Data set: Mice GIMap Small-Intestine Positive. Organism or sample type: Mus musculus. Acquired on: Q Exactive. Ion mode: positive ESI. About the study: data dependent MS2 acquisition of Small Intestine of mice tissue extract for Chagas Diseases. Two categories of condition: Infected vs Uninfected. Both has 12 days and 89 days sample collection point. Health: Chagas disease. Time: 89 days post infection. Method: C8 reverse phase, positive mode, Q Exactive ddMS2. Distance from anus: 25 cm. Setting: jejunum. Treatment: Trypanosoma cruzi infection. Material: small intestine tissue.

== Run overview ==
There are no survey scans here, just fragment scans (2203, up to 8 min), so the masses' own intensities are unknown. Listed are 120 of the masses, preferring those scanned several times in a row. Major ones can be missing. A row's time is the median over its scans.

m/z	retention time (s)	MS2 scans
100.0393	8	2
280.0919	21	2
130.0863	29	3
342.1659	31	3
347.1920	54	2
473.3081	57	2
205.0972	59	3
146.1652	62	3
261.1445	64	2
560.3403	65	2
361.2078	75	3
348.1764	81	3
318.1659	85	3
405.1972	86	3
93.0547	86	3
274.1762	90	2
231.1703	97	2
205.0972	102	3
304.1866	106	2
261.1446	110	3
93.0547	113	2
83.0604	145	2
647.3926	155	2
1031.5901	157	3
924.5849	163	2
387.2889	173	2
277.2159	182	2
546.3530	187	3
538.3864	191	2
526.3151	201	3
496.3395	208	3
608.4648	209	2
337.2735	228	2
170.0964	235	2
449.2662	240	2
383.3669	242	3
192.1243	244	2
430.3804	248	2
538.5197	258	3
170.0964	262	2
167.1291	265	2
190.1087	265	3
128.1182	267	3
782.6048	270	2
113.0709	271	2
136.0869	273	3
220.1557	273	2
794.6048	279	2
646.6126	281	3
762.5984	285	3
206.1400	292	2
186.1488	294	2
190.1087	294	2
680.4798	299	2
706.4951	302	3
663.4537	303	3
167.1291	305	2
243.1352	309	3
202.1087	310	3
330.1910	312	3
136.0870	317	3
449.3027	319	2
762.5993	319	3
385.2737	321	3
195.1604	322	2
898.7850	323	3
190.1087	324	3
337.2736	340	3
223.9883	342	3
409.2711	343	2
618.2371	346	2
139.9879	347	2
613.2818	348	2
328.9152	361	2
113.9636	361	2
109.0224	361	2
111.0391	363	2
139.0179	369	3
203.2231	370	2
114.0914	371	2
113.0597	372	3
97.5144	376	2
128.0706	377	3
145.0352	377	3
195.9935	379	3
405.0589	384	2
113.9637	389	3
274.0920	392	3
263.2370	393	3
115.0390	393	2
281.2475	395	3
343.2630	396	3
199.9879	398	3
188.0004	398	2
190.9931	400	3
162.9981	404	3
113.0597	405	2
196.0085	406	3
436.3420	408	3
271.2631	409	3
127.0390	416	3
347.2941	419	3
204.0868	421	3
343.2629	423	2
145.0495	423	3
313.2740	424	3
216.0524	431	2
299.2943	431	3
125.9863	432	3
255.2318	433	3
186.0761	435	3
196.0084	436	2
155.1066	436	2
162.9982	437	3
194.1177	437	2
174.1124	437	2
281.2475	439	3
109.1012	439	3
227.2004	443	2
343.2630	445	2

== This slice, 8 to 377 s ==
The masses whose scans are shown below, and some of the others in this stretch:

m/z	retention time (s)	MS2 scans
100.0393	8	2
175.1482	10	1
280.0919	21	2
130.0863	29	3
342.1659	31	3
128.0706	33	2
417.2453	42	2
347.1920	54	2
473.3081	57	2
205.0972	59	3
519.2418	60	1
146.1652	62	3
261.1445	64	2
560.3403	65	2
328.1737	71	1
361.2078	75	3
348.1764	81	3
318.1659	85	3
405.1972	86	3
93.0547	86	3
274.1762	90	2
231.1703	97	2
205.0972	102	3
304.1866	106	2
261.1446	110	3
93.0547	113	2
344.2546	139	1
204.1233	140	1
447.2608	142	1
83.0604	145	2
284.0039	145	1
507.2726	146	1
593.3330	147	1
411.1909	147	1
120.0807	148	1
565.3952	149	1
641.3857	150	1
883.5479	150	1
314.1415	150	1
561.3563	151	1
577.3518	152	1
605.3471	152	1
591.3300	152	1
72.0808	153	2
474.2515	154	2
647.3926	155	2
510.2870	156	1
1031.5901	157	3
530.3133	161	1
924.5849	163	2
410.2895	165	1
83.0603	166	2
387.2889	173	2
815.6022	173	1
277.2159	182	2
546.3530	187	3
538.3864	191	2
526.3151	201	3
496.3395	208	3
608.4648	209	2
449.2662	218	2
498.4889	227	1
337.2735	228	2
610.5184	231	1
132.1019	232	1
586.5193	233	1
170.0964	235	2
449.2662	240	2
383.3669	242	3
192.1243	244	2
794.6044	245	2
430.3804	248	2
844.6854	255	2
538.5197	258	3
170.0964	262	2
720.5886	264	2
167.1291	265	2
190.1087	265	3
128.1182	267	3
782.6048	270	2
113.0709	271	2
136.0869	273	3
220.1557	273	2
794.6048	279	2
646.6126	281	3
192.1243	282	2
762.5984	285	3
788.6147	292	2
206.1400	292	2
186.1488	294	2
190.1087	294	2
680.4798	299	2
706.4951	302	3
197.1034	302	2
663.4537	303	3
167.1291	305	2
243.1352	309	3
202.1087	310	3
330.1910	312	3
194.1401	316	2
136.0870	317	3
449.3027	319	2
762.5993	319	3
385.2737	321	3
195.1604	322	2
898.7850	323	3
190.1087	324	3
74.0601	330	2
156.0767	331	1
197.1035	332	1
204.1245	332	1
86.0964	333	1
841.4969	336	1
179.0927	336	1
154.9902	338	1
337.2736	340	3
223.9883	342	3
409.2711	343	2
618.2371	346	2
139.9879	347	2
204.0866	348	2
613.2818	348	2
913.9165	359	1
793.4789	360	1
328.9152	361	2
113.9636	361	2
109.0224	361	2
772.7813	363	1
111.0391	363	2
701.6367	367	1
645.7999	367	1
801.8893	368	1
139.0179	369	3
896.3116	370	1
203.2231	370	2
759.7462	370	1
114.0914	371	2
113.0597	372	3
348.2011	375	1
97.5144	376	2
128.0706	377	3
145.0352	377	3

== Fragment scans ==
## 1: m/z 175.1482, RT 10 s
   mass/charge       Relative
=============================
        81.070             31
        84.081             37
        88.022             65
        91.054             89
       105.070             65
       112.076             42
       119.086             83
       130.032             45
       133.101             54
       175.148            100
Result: Precursor loses C3H6 to 133.101, C4H8 to 119.086. Low-mass fragments fit 133.101 C10H13+, 119.086 C9H11+, 105.070 C8H9+, 91.054 C7H7+, 81.070 C6H9+. Possible markers: 91.054 (benzyl or tropylium).

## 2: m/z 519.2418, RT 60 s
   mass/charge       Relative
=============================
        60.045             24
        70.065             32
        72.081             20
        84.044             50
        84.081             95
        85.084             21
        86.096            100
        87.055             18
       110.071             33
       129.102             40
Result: Ion formula probably C20H35N6O10+. The call may need more than this one scan.
Peaks:
60.045 C2H6NO+
70.065 C4H8N+
72.081 C4H10N+
84.044 C4H6NO+
84.081 C5H10N+
86.096 C5H12N+
87.055 C3H7N2O+
110.071 C5H8N3+
129.102 C6H13N2O+

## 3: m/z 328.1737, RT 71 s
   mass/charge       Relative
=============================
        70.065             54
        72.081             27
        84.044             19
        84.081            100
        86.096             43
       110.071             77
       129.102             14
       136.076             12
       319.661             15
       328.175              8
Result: Low-mass fragments fit 136.076 C8H10NO+, 129.102 C6H13N2O+, 110.071 C5H8N3+, 86.096 C5H12N+, 84.081 C5H10N+, 84.044 C4H6NO+, 72.081 C4H10N+, 70.065 C4H8N+. Possible markers: 110.071 (histidine immonium), 86.096 (leucine or isoleucine immonium), 84.081 (lysine or pipecolate immonium).

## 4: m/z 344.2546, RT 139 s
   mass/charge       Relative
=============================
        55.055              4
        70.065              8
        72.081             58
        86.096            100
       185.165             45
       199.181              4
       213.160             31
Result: Likely formula C17H33N3O4 ([M+H]+, ion C17H34N3O4+). Class: Polypeptides.
Peaks:
55.055 C4H7+
70.065 C4H8N+
72.081 C4H10N+
86.096 C5H12N+
185.165 C10H21N2O+ (loss of C7H13NO3)
199.181 C11H23N2O+ (loss of C6H11NO3)
213.160 C11H21N2O2+ (loss of C6H13NO2)
Possible structures for C17H33N3O4 [M+H]+ (probability):
Val-Ile-Ile, CCC(C)C(NC(=O)C(NC(=O)C(N)C(C)C)C(C)CC)C(=O)O (0.06)
Val-Ile-Leu, CCC(C)C(NC(=O)C(N)C(C)C)C(=O)NC(CC(C)C)C(=O)O (0.04)
Val-Leu-Ile, CCC(C)C(NC(=O)C(CC(C)C)NC(=O)C(N)C(C)C)C(=O)O (0.03)
other (0.87)

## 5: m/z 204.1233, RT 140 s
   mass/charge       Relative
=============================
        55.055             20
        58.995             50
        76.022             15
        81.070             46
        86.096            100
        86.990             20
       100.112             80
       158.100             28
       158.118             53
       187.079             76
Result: Ion formula probably C9H18NO4+.
Peaks:
55.055 C4H7+ (loss of C5H11NO4)
81.070 C6H9+ (loss of C3H9NO4)
86.096 C5H12N+ (loss of C4H6O4)
100.112 C6H14N+ (loss of C3H4O4)
158.118 C8H16NO2+ (loss of CH2O2)

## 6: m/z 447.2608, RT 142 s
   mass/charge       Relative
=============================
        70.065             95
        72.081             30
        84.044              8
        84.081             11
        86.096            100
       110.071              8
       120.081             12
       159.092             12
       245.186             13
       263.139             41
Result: Likely formula C23H34N4O5 ([M+H]+, ion C23H35N4O5+). A better scan would help confirm this.
Peaks:
70.065 C4H8N+
72.081 C4H10N+
84.044 C4H6NO+
84.081 C5H10N+
86.096 C5H12N+
110.071 C5H8N3+
120.081 C8H10N+
159.092 C10H11N2+
245.186 C12H25N2O3+
263.139 C14H19N2O3+ (loss of C9H16N2O2)

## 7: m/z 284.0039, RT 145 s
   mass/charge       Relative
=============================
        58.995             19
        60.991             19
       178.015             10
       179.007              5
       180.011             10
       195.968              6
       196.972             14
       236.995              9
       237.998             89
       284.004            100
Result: Precursor loses CH2O2 to 237.998. Tentative formulas, best first: C11H10NO4S2+, score 0.23.

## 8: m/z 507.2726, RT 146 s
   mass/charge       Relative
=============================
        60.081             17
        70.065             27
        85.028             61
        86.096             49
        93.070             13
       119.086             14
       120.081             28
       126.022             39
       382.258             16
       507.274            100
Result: Likely formula C23H42N2O8S ([M+H]+, ion C23H43N2O8S+).
Peaks:
60.081 C3H10N+
70.065 C4H8N+
85.028 C4H5O2+
86.096 C5H12N+
93.070 C7H9+
119.086 C9H11+
120.081 C8H10N+
126.022 C2H8NO3S+
382.258 C21H36NO5+ (loss of C2H7NO3S)
507.274 C23H43N2O8S+ (precursor)
Possible structures for C23H42N2O8S [M+H]+ (probability):
C[N+](C)(C)CC(CC(=O)[O-])OC(=O)CCCCCCCC=CCCCC(=O)NCCS(=O)(=O)O (in silico) (0.11)
other (0.89)

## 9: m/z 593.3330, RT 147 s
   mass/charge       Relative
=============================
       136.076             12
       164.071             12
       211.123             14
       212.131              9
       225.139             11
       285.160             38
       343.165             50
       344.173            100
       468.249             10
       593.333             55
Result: Likely formula C33H44N4O6 ([M+H]+, ion C33H45N4O6+). Class: Tetrapyrroles and derivatives.
Peaks:
136.076 C8H10NO+
164.071 C9H10NO2+
211.123 C14H15N2+
225.139 C15H17N2+
285.160 C17H21N2O2+
343.165 C19H23N2O4+
344.173 C19H24N2O4+•
468.249 C26H34N3O5+ (loss of C7H11NO)
593.333 C33H45N4O6+ (precursor)
Possible structures for C33H44N4O6 [M+H]+ (probability):
CCC1=C(C)C(CC2=NC(=Cc3[nH]c(CC4NC(=O)C(C)C4CC)c(C)c3CCC(=O)O)C(CCC(=O)O)=C2C)NC1=O (in silico) (0.17)
other (0.83)

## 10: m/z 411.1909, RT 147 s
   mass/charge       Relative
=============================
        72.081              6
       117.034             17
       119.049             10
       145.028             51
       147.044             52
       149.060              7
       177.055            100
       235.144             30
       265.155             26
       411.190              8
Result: [M+H]+ of C23H26N2O5, probably COc1cc(C=CC(=O)NCCCCNC(=O)C=Cc2ccc(O)cc2)ccc1O. Class: Cinnamic acids and derivatives.
Peaks:
72.081 C4H10N+
117.034 C8H5O+
119.049 C8H7O+ from *C=Cc1ccc(O)cc1
145.028 C9H5O2+
147.044 C9H7O2+ coumaroyl acylium
149.060 C9H9O2+
177.055 C10H9O3+ feruloyl acylium
235.144 C13H19N2O2+ from *NCCCCNC(=O)C=Cc1ccc(O)cc1
265.155 C14H21N2O3+ (loss of C9H6O2)
411.190 C23H27N2O5+ (precursor)
Possible structures for C23H26N2O5 [M+H]+ (probability):
COc1cc(C=CC(=O)NCCCCNC(=O)C=Cc2ccc(O)cc2)ccc1O (0.73)
Coumaroyl feruloylputrescine, COc1cc(C=CC(=O)N(CCCCN)C(=O)C=Cc2ccc(O)cc2)ccc1O (0.04)
other (0.23)

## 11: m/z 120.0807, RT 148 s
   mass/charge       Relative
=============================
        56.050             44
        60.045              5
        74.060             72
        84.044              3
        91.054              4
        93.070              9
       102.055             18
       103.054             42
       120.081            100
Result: The ion is C8H10N+. May be an in-source fragment.
Peaks:
56.050 C3H6N+ (loss of C5H4)
91.054 C7H7+ (loss of CH3N)
93.070 C7H9+ (loss of HCN)
103.054 C8H7+ (loss of NH3)
120.081 C8H10N+ (precursor)

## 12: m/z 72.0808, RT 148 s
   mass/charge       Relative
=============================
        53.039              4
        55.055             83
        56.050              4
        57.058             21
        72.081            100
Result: The ion is C4H10N+. May be an in-source fragment.
Peaks:
55.055 C4H7+ (loss of NH3)
56.050 C3H6N+ (loss of CH4)
72.081 C4H10N+ (precursor)

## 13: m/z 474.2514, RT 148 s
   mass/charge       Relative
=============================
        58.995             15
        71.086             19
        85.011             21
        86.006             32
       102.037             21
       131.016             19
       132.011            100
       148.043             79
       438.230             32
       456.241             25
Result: Likely formula C23H39NO7S ([M+H]+, ion C23H40NO7S+). Class: Carboxylic acids and derivatives.
Peaks:
58.995 C2H3S+
71.086 C5H11+
85.011 C4H5S+
86.006 C3H4NS+
102.037 C4H8NS+
131.016 C5H7O2S+
132.011 C4H6NO2S+
148.043 C5H10NO2S+
438.230 C23H36NO5S+ (loss of 2 H2O)
456.241 C23H38NO6S+ (loss of H2O)

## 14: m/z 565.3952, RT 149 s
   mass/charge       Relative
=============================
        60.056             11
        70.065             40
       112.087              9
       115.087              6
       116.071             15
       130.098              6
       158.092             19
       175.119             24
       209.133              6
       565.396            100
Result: Level 2: Arg-CA | C30H52N4O6 | [M+H]+ | CC(CCC(=O)NC(CCCN=C(N)N)C(=O)O)C1CCC2C3C(O)CC4CC(O)CCC4(C)C3CC(O)C12C.
Peaks:
70.065 C4H8N+
112.087 C5H10N3+
115.087 C5H11N2O+
116.071 C5H10NO2+
130.098 C5H12N3O+
158.092 C6H12N3O2+ from *C(CCCN=C(N)N)C(=O)O
175.119 C6H15N4O2+ from *NC(CCCN=C(N)N)C(=O)O
209.133 C16H17+
565.396 C30H53N4O6+ (precursor)

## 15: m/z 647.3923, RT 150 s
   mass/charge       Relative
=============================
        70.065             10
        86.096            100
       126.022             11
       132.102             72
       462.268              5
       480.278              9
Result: Low-mass fragments fit 132.102 C6H14NO2+, 86.096 C5H12N+, 70.065 C4H8N+. Possible markers: 86.096 (leucine or isoleucine immonium).

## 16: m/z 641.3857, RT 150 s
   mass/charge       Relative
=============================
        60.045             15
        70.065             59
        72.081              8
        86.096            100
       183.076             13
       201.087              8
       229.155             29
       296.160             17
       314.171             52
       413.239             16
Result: Likely formula C30H52N6O9 ([M+H]+, ion C30H53N6O9+).
Peaks:
60.045 C2H6NO+
70.065 C4H8N+
72.081 C4H10N+
86.096 C5H12N+
183.076 C8H11N2O3+
201.087 C8H13N2O4+
229.155 C11H21N2O3+
296.160 C14H22N3O4+
314.171 C14H24N3O5+
413.239 C19H33N4O6+

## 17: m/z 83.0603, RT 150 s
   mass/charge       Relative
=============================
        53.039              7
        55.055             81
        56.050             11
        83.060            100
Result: Likely formula C4H6N2 ([M+H]+, ion C4H7N2+).

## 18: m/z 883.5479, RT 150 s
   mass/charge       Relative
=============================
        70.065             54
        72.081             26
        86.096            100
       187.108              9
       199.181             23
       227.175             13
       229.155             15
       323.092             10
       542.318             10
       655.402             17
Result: Ion formula probably C40H76N8NaO12+. This ion alone may not settle the call.
Peaks:
70.065 C4H8N+
72.081 C4H10N+
86.096 C5H12N+
187.108 C8H15N2O3+
199.181 C11H23N2O+
227.175 C12H23N2O2+
229.155 C11H21N2O3+

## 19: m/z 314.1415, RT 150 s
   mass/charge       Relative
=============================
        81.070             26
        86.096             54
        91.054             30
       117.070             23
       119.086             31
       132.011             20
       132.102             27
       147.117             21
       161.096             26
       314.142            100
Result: Tentative formulas, best first: C15H24NO4S+, score 0.63. If right, neutral C15H23NO4S, [M+H]+. If C15H24NO4S+: assigned product ions: 161.096 C11H13O+, 147.117 C11H15+, 132.102 C6H14NO2+, 132.011 C4H6NO2S+, 119.086 C9H11+, 117.070 C9H9+, 91.054 C7H7+, 86.096 C5H12N+, 81.070 C6H9+.

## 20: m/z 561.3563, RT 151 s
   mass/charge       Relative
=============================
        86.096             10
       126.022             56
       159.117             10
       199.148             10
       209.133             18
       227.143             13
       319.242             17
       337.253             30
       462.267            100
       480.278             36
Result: Likely formula C28H49NO7S ([M+NH4]+, ion C28H53N2O7S+).
Peaks:
86.096 C5H12N+
126.022 C2H8NO3S+
159.117 C12H15+
199.148 C15H19+
227.143 C16H19O+
319.242 C16H35N2O2S+
337.253 C16H37N2O3S+
462.267 C26H40NO4S+
480.278 C26H42NO5S+
Possible structures for C28H49NO7S [M+NH4]+ (probability):
CCOC1CCC2(C)C(C1)CC(O)C1C2CC(O)C2(C)C(C(C)CCC(=O)NCCS(=O)(=O)O)CCC12 (in silico) (0.07)
CCOC1CC2CC(O)CCC2(C)C2CC(O)C3(C)C(C(C)CCC(=O)NCCS(=O)(=O)O)CCC3C12 (in silico) (0.06)
other (0.87)

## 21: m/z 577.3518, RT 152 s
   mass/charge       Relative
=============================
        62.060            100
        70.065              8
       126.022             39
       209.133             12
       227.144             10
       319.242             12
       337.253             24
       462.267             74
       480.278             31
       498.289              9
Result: Ion formula probably C28H53N2O8S+.
Peaks:
62.060 C2H8NO+
70.065 C4H8N+
126.022 C2H8NO3S+
227.144 C16H19O+
319.242 C16H35N2O2S+
337.253 C16H37N2O3S+
462.267 C26H40NO4S+
480.278 C26H42NO5S+
498.289 C26H44NO6S+
Possible structures for C28H49NO8S [M+NH4]+ (probability):
CC(CCC(=O)NCCS(=O)(=O)O)C1CCC2C3C(O)CC4CC(OCCO)CCC4(C)C3CC(O)C12C (in silico) (0.12)
other (0.88)

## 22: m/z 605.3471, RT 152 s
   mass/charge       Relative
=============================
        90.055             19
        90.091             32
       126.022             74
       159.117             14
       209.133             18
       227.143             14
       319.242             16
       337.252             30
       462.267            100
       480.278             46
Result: Ion formula probably C29H53N2O9S+.
Peaks:
90.055 C3H8NO2+
90.091 C4H12NO+
126.022 C2H8NO3S+
159.117 C12H15+
227.143 C16H19O+
337.252 C16H37N2O3S+
462.267 C26H40NO4S+
480.278 C26H42NO5S+

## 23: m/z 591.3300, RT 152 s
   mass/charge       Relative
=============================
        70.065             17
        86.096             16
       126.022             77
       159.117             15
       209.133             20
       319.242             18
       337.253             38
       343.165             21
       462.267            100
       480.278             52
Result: Low-mass fragments fit 159.117 C12H15+, 86.096 C5H12N+, 70.065 C4H8N+. Possible markers: 86.096 (leucine or isoleucine immonium), 70.065 (proline immonium).

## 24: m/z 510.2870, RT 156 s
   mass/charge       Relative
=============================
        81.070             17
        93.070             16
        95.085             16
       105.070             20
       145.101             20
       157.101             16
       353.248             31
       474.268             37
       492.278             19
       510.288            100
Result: Precursor loses H2O to 492.278, 2 H2O to 474.268. Tentative formulas, best first: C27H44NO6S+, score 0.72. If C27H44NO6S+: peaks explained: 492.278 C27H42NO5S+, 474.268 C27H40NO4S+, 353.248 C24H33O2+, 157.101 C12H13+, 145.101 C11H13+, 105.070 C8H9+, 95.085 C7H11+, 93.070 C7H9+, 81.070 C6H9+.

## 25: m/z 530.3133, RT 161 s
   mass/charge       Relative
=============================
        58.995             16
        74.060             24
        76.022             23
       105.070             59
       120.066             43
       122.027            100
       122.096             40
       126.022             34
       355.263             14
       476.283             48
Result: Ion formula probably C27H48NO7S+. A better scan would help confirm this.
Peaks:
58.995 C2H3S+
74.060 C3H8NO+
76.022 C2H6NS+
105.070 C8H9+
120.066 C4H10NO3+
122.027 C3H8NO2S+
122.096 C8H12N+
126.022 C2H8NO3S+
355.263 C24H35O2+
476.283 C27H42NO4S+ (loss of 3 H2O)

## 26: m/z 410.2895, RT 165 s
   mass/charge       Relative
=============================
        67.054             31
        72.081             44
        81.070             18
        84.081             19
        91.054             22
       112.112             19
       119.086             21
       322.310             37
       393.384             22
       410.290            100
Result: Ion formula probably C23H40NO5+.
Peaks:
67.054 C5H7+
72.081 C4H10N+
81.070 C6H9+
84.081 C5H10N+
91.054 C7H7+
112.112 C7H14N+
119.086 C9H11+
322.310 C21H40NO+ (loss of C2O4)
410.290 C23H40NO5+ (precursor)

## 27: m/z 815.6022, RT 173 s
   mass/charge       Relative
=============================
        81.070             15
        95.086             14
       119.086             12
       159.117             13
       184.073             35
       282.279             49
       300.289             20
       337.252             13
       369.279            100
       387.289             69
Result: Low-mass fragments fit 159.117 C12H15+, 119.086 C9H11+, 95.086 C7H11+, 81.070 C6H9+.

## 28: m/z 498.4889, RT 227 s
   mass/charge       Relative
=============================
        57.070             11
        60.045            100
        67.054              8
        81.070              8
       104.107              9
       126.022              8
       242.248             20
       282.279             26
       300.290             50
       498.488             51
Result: Tentative formulas, best first: C31H64NO3+, score 0.77. If C31H64NO3+: fragment formulas: 300.290 C18H38NO2+, 282.279 C18H36NO+, 242.248 C15H32NO+, 104.107 C5H14NO+, 81.070 C6H9+, 67.054 C5H7+, 60.045 C2H6NO+, 57.070 C4H9+.

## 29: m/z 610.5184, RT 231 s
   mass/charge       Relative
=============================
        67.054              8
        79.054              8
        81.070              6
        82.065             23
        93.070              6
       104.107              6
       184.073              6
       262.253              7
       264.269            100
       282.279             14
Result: Ion formula probably C40H68NO3+.
Peaks:
67.054 C5H7+
79.054 C6H7+
81.070 C6H9+
82.065 C5H8N+
93.070 C7H9+
104.107 C5H14NO+
262.253 C18H32N+
264.269 C18H34N+
282.279 C18H36NO+

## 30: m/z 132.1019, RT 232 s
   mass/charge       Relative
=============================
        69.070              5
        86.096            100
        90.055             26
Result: Tentatively Leucine, CC(C)CC(N)C(=O)O or a related isomer (C6H13NO2, [M+H]+). Class: Carboxylic acids and derivatives.
Peaks:
69.070 C5H9+ (loss of CH5NO2)
86.096 C5H12N+ (loss of CH2O2)
90.055 C3H8NO2+ (loss of C3H6)

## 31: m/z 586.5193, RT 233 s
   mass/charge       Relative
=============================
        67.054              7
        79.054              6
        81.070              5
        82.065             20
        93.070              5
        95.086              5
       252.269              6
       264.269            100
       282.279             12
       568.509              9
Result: A weak lead: Cer 38:5;O2, C38H67NO3, [M+H]+.
Peaks:
67.054 C5H7+
79.054 C6H7+
81.070 C6H9+
82.065 C5H8N+
93.070 C7H9+
95.086 C7H11+
252.269 C17H34N+
264.269 C18H34N+
282.279 C18H36NO+
568.509 C38H66NO2+ (loss of H2O)

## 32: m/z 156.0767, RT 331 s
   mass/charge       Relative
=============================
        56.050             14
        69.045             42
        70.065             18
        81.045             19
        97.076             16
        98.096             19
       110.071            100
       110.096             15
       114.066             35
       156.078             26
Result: [M+H]+ of C6H9N3O2, probably histidine, NC(Cc1c[nH]cn1)C(=O)O.
Peaks:
56.050 C3H6N+ (loss of C3H4N2O2)
69.045 C3H5N2+ (loss of C3H5NO2)
70.065 C4H8N+ (loss of C2H2N2O2)
81.045 C4H5N2+ from *Cc1c[nH]cn1
97.076 C5H9N2+ (loss of CHNO2)
110.071 C5H8N3+ histidine immonium
114.066 C4H8N3O+ (loss of C2H2O)
156.078 C6H10N3O2+ (precursor)
Possible structures for C6H9N3O2 [M+H]+ (probability):
histidine, NC(Cc1c[nH]cn1)C(=O)O (0.72)
other (0.28)

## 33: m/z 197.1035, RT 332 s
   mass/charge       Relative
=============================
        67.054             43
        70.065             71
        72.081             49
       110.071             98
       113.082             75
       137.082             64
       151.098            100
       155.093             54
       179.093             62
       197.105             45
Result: Ion formula probably C8H13N4O2+.
Peaks:
67.054 C5H7+ (loss of C3H6N4O2)
70.065 C4H8N+ (loss of C4H5N3O2)
72.081 C4H10N+ (loss of C4H3N3O2)
110.071 C5H8N3+ (loss of C3H5NO2)
113.082 C4H9N4+ (loss of C4H4O2)
137.082 C6H9N4+ (loss of C2H4O2)
151.098 C7H11N4+ (loss of CH2O2)
155.093 C6H11N4O+ (loss of C2H2O)
179.093 C8H11N4O+ (loss of H2O)
197.105 C8H13N4O2+ (precursor)

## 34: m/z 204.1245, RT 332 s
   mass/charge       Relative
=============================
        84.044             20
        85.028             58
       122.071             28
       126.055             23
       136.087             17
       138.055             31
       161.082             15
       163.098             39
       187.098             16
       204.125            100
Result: Ion formula probably C10H14N5+.
Peaks:
122.071 C6H8N3+ (loss of C4H6N2)
136.087 C7H10N3+ (loss of C3H4N2)
161.082 C8H9N4+ (loss of C2H5N)
163.098 C8H11N4+ (loss of C2H3N)
187.098 C10H11N4+ (loss of NH3)
204.125 C10H14N5+ (precursor)

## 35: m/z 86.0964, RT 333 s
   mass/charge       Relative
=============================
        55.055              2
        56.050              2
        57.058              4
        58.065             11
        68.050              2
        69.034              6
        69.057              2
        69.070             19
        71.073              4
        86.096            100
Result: Likely formula C5H11N ([M+H]+, ion C5H12N+). Class: Organonitrogen compounds.
Peaks:
55.055 C4H7+ (loss of CH5N)
56.050 C3H6N+ (loss of C2H6)
58.065 C3H8N+ (loss of C2H4)
69.070 C5H9+ (loss of NH3)
86.096 C5H12N+ (precursor)

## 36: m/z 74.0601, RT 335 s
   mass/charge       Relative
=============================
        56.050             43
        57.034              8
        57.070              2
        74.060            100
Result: [M+H]+ of C3H7NO; best candidate, uncertain: Aminoacetone, CC(=O)CN.
Peaks:
56.050 C3H6N+ (loss of H2O)
57.034 C3H5O+ (loss of NH3)
74.060 C3H8NO+ (precursor)
Possible structures for C3H7NO [M+H]+ (probability):
Aminoacetone, CC(=O)CN (0.52)
other (0.48)

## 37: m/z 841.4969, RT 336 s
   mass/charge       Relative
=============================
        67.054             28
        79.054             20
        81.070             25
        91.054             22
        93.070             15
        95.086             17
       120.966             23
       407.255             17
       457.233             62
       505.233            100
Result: Likely formula C46H75O10P ([M+Na]+, ion C46H75NaO10P+). Class: Glycerophospholipids.
Peaks:
67.054 C5H7+
79.054 C6H7+
81.070 C6H9+
91.054 C7H7+
93.070 C7H9+
95.086 C7H11+
457.233 C21H39NaO7P+
505.233 C25H39NaO7P+

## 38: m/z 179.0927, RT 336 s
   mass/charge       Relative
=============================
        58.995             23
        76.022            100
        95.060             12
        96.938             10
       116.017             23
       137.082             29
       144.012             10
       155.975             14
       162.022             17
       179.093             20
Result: The ion is C8H11N4O+. A better scan would help confirm this. Some main peaks are unassigned, so the spectrum may be mixed.

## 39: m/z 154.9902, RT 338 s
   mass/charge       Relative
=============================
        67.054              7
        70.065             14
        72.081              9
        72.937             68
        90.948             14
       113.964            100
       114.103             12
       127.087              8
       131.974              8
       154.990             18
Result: Likely iron adduct ion: FeC4H7N2O+.

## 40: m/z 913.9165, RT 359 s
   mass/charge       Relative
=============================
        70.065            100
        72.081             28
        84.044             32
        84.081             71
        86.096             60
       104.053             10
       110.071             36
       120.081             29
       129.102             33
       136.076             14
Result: Low-mass fragments fit 136.076 C8H10NO+, 129.102 C6H13N2O+, 120.081 C8H10N+, 110.071 C5H8N3+, 86.096 C5H12N+, 84.081 C5H10N+, 84.044 C4H6NO+, 72.081 C4H10N+, 70.065 C4H8N+. Possible markers: 120.081 (phenylalanine immonium), 110.071 (histidine immonium), 86.096 (leucine or isoleucine immonium).

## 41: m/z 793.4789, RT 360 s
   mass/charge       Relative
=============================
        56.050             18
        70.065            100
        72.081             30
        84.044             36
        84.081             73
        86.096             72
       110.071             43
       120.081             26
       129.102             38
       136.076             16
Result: Low-mass fragments fit 136.076 C8H10NO+, 129.102 C6H13N2O+, 120.081 C8H10N+, 110.071 C5H8N3+, 86.096 C5H12N+, 84.081 C5H10N+, 84.044 C4H6NO+, 72.081 C4H10N+, 70.065 C4H8N+, 56.050 C3H6N+. Possible markers: 136.076 (tyrosine immonium), 120.081 (phenylalanine immonium), 110.071 (histidine immonium).

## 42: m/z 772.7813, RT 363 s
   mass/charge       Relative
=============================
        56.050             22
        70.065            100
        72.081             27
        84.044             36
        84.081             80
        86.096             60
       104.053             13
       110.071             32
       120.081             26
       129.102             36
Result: Low-mass fragments fit 129.102 C6H13N2O+, 120.081 C8H10N+, 110.071 C5H8N3+, 86.096 C5H12N+, 84.081 C5H10N+, 84.044 C4H6NO+, 72.081 C4H10N+, 70.065 C4H8N+, 56.050 C3H6N+. Possible markers: 120.081 (phenylalanine immonium), 110.071 (histidine immonium), 86.096 (leucine or isoleucine immonium).

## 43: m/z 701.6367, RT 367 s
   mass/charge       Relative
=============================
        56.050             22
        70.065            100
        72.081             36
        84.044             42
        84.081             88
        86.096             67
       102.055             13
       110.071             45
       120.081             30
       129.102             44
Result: Low-mass fragments fit 129.102 C6H13N2O+, 120.081 C8H10N+, 110.071 C5H8N3+, 102.055 C4H8NO2+, 86.096 C5H12N+, 84.081 C5H10N+, 84.044 C4H6NO+, 72.081 C4H10N+, 70.065 C4H8N+, 56.050 C3H6N+. Possible markers: 120.081 (phenylalanine immonium), 110.071 (histidine immonium), 86.096 (leucine or isoleucine immonium).

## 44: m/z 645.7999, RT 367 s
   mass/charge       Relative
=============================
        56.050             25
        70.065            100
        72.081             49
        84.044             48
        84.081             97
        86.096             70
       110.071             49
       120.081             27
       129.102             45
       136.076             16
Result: Low-mass fragments fit 136.076 C8H10NO+, 129.102 C6H13N2O+, 120.081 C8H10N+, 110.071 C5H8N3+, 86.096 C5H12N+, 84.081 C5H10N+, 84.044 C4H6NO+, 72.081 C4H10N+, 70.065 C4H8N+, 56.050 C3H6N+. Possible markers: 136.076 (tyrosine immonium), 120.081 (phenylalanine immonium), 110.071 (histidine immonium).

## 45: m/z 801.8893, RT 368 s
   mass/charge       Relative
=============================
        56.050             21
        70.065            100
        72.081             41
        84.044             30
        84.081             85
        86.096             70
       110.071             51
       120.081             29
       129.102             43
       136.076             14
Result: Low-mass fragments fit 136.076 C8H10NO+, 129.102 C6H13N2O+, 120.081 C8H10N+, 110.071 C5H8N3+, 86.096 C5H12N+, 84.081 C5H10N+, 84.044 C4H6NO+, 72.081 C4H10N+, 70.065 C4H8N+, 56.050 C3H6N+. Possible markers: 120.081 (phenylalanine immonium), 110.071 (histidine immonium), 86.096 (leucine or isoleucine immonium).

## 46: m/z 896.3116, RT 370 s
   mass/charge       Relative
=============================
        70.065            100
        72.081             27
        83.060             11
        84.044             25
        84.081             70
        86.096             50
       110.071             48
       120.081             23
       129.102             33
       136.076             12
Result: Low-mass fragments fit 136.076 C8H10NO+, 129.102 C6H13N2O+, 120.081 C8H10N+, 110.071 C5H8N3+, 86.096 C5H12N+, 84.081 C5H10N+, 84.044 C4H6NO+, 83.060 C4H7N2+, 72.081 C4H10N+, 70.065 C4H8N+. Possible markers: 120.081 (phenylalanine immonium), 110.071 (histidine immonium), 86.096 (leucine or isoleucine immonium).

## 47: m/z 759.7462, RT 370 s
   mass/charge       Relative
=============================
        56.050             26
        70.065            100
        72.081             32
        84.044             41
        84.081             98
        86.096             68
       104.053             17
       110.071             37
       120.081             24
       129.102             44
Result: Low-mass fragments fit 129.102 C6H13N2O+, 120.081 C8H10N+, 110.071 C5H8N3+, 86.096 C5H12N+, 84.081 C5H10N+, 84.044 C4H6NO+, 72.081 C4H10N+, 70.065 C4H8N+, 56.050 C3H6N+. Possible markers: 120.081 (phenylalanine immonium), 110.071 (histidine immonium), 86.096 (leucine or isoleucine immonium).

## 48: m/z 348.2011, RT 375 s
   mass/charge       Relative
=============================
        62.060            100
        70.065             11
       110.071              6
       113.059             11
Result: Low-mass fragments fit 113.059 C6H9O2+, 70.065 C4H8N+, 62.060 C2H8NO+. Tentative formulas, best first: C16H30NO7+, score 0.78.

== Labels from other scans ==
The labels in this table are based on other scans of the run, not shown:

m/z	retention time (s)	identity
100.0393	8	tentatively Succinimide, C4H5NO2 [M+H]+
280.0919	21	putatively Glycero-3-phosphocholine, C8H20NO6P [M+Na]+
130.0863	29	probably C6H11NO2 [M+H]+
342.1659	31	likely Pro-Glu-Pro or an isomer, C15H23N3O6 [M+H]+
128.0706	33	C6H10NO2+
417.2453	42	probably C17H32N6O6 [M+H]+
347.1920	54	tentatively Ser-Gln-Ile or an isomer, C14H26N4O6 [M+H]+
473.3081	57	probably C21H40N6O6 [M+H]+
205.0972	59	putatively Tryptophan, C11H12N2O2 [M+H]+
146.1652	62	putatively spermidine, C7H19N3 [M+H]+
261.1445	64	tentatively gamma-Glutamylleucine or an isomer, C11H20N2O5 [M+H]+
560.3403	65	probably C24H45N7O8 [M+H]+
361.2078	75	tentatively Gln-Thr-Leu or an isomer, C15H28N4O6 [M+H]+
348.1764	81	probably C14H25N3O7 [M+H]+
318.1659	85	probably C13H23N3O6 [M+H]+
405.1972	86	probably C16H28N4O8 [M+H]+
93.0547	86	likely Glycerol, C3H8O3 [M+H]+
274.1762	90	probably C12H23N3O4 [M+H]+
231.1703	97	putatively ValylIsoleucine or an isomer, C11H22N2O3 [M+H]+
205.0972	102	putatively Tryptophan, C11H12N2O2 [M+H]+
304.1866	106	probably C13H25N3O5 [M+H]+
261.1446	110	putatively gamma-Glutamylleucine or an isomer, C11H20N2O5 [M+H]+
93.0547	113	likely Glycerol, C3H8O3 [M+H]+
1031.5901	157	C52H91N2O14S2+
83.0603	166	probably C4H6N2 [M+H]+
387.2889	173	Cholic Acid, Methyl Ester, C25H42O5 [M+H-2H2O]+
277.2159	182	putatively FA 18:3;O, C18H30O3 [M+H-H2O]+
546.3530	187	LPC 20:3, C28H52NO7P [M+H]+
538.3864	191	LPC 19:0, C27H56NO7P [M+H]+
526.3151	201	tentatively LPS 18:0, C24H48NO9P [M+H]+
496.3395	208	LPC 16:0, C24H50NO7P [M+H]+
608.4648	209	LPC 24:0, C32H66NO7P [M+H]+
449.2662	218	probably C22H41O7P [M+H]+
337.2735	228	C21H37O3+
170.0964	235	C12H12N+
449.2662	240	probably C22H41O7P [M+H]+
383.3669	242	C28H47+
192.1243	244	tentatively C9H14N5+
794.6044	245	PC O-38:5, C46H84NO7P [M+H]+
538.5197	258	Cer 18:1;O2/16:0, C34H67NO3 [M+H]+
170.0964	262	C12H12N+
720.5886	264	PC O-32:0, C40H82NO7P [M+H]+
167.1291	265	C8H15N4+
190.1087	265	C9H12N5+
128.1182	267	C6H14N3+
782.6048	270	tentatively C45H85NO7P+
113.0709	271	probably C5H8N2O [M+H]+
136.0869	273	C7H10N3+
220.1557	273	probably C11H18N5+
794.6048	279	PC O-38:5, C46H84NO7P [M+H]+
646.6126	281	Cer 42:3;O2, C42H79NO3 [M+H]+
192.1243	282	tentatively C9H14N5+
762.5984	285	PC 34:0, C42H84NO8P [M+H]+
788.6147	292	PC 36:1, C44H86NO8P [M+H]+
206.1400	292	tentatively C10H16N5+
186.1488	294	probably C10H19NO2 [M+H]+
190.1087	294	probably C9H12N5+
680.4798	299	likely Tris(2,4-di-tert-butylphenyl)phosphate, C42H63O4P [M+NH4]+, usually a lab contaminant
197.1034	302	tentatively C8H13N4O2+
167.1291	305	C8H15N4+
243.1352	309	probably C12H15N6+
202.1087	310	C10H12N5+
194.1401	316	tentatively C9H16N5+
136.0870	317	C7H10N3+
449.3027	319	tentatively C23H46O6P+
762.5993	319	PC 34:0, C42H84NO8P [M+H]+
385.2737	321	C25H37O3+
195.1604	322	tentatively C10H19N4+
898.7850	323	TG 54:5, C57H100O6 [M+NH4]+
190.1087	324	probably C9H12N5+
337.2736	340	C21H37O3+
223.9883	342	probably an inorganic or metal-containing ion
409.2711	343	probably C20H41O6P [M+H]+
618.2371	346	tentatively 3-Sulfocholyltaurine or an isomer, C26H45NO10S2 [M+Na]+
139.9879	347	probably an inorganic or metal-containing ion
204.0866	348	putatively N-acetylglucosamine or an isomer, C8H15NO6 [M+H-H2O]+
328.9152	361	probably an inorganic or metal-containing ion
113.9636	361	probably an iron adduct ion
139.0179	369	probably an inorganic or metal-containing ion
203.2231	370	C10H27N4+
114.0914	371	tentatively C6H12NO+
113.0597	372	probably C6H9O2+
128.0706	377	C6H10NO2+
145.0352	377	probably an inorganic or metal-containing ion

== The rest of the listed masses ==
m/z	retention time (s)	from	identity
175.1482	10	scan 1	unknown
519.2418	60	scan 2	tentatively C20H35N6O10+
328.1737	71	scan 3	unknown
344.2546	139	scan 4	probably C17H33N3O4 [M+H]+
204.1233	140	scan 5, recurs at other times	tentatively C9H18NO4+ (perhaps background, or a peak's tail)
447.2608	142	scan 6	probably C23H34N4O5 [M+H]+
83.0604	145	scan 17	probably C4H6N2 [M+H]+
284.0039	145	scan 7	unknown
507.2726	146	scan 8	probably C23H42N2O8S [M+H]+
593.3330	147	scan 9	probably C33H44N4O6 [M+H]+
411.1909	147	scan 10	likely COc1cc(C=CC(=O)NCCCCNC(=O)C=Cc2ccc(O)cc2)ccc1O, C23H26N2O5 [M+H]+
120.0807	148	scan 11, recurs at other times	C8H10N+ (perhaps background, or a peak's tail)
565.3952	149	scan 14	putatively Arg-CA, C30H52N4O6 [M+H]+
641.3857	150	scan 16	probably C30H52N6O9 [M+H]+
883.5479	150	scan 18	tentatively C40H76N8NaO12+
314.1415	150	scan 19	unknown
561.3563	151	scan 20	probably C28H49NO7S [M+NH4]+
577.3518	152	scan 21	tentatively C28H53N2O8S+
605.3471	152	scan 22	tentatively C29H53N2O9S+
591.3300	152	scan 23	unknown
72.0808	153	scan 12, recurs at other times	C4H10N+ (perhaps background, or a peak's tail)
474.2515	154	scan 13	probably C23H39NO7S [M+H]+
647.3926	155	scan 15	unknown
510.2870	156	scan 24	unknown
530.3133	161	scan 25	tentatively C27H48NO7S+
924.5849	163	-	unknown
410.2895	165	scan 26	tentatively C23H40NO5+
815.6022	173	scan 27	unknown
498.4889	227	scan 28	unknown
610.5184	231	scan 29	tentatively C40H68NO3+
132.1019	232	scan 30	tentatively Leucine or an isomer, C6H13NO2 [M+H]+
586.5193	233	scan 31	tentatively Cer 38:5;O2, C38H67NO3 [M+H]+
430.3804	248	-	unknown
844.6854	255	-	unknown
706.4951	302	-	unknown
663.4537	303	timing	probably [M+H]+ of the molecule that gives 680.4798 (likely Tris(2,4-di-tert-butylphenyl)phosphate), usually a lab contaminant
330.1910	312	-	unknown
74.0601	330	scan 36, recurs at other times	tentatively Aminoacetone, C3H7NO [M+H]+ (perhaps background, or a peak's tail)
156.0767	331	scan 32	likely histidine, C6H9N3O2 [M+H]+
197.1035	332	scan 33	tentatively C8H13N4O2+
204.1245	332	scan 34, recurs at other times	tentatively C10H14N5+ (perhaps background, or a peak's tail)
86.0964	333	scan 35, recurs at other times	probably C5H11N [M+H]+ (perhaps background, or a peak's tail)
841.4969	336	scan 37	probably C46H75O10P [M+Na]+
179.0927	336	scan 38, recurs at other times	probably C8H11N4O+ (the spectrum may be mixed) (perhaps background, or a peak's tail)
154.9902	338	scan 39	probably an iron adduct ion
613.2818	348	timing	probably [M+NH4]+ of the molecule that gives 618.2371 (tentatively 3-Sulfocholyltaurine or an isomer)
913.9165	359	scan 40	unknown
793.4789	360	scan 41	unknown
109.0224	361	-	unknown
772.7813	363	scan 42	unknown
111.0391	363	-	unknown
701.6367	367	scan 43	unknown
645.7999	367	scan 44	unknown
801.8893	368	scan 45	unknown
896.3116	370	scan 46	unknown
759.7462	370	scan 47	unknown
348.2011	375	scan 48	unknown
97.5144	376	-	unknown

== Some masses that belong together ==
- At 299 s, 2 masses probably come from one molecule, likely Tris(2,4-di-tert-butylphenyl)phosphate (C42H63O4P), usually a lab contaminant: 680.4798 [M+NH4]+ and 663.4537 [M+H]+.
- At 346 s, 2 masses probably come from one molecule, tentatively 3-Sulfocholyltaurine or an isomer (C26H45NO10S2): 618.2371 [M+Na]+ and 613.2818 [M+NH4]+.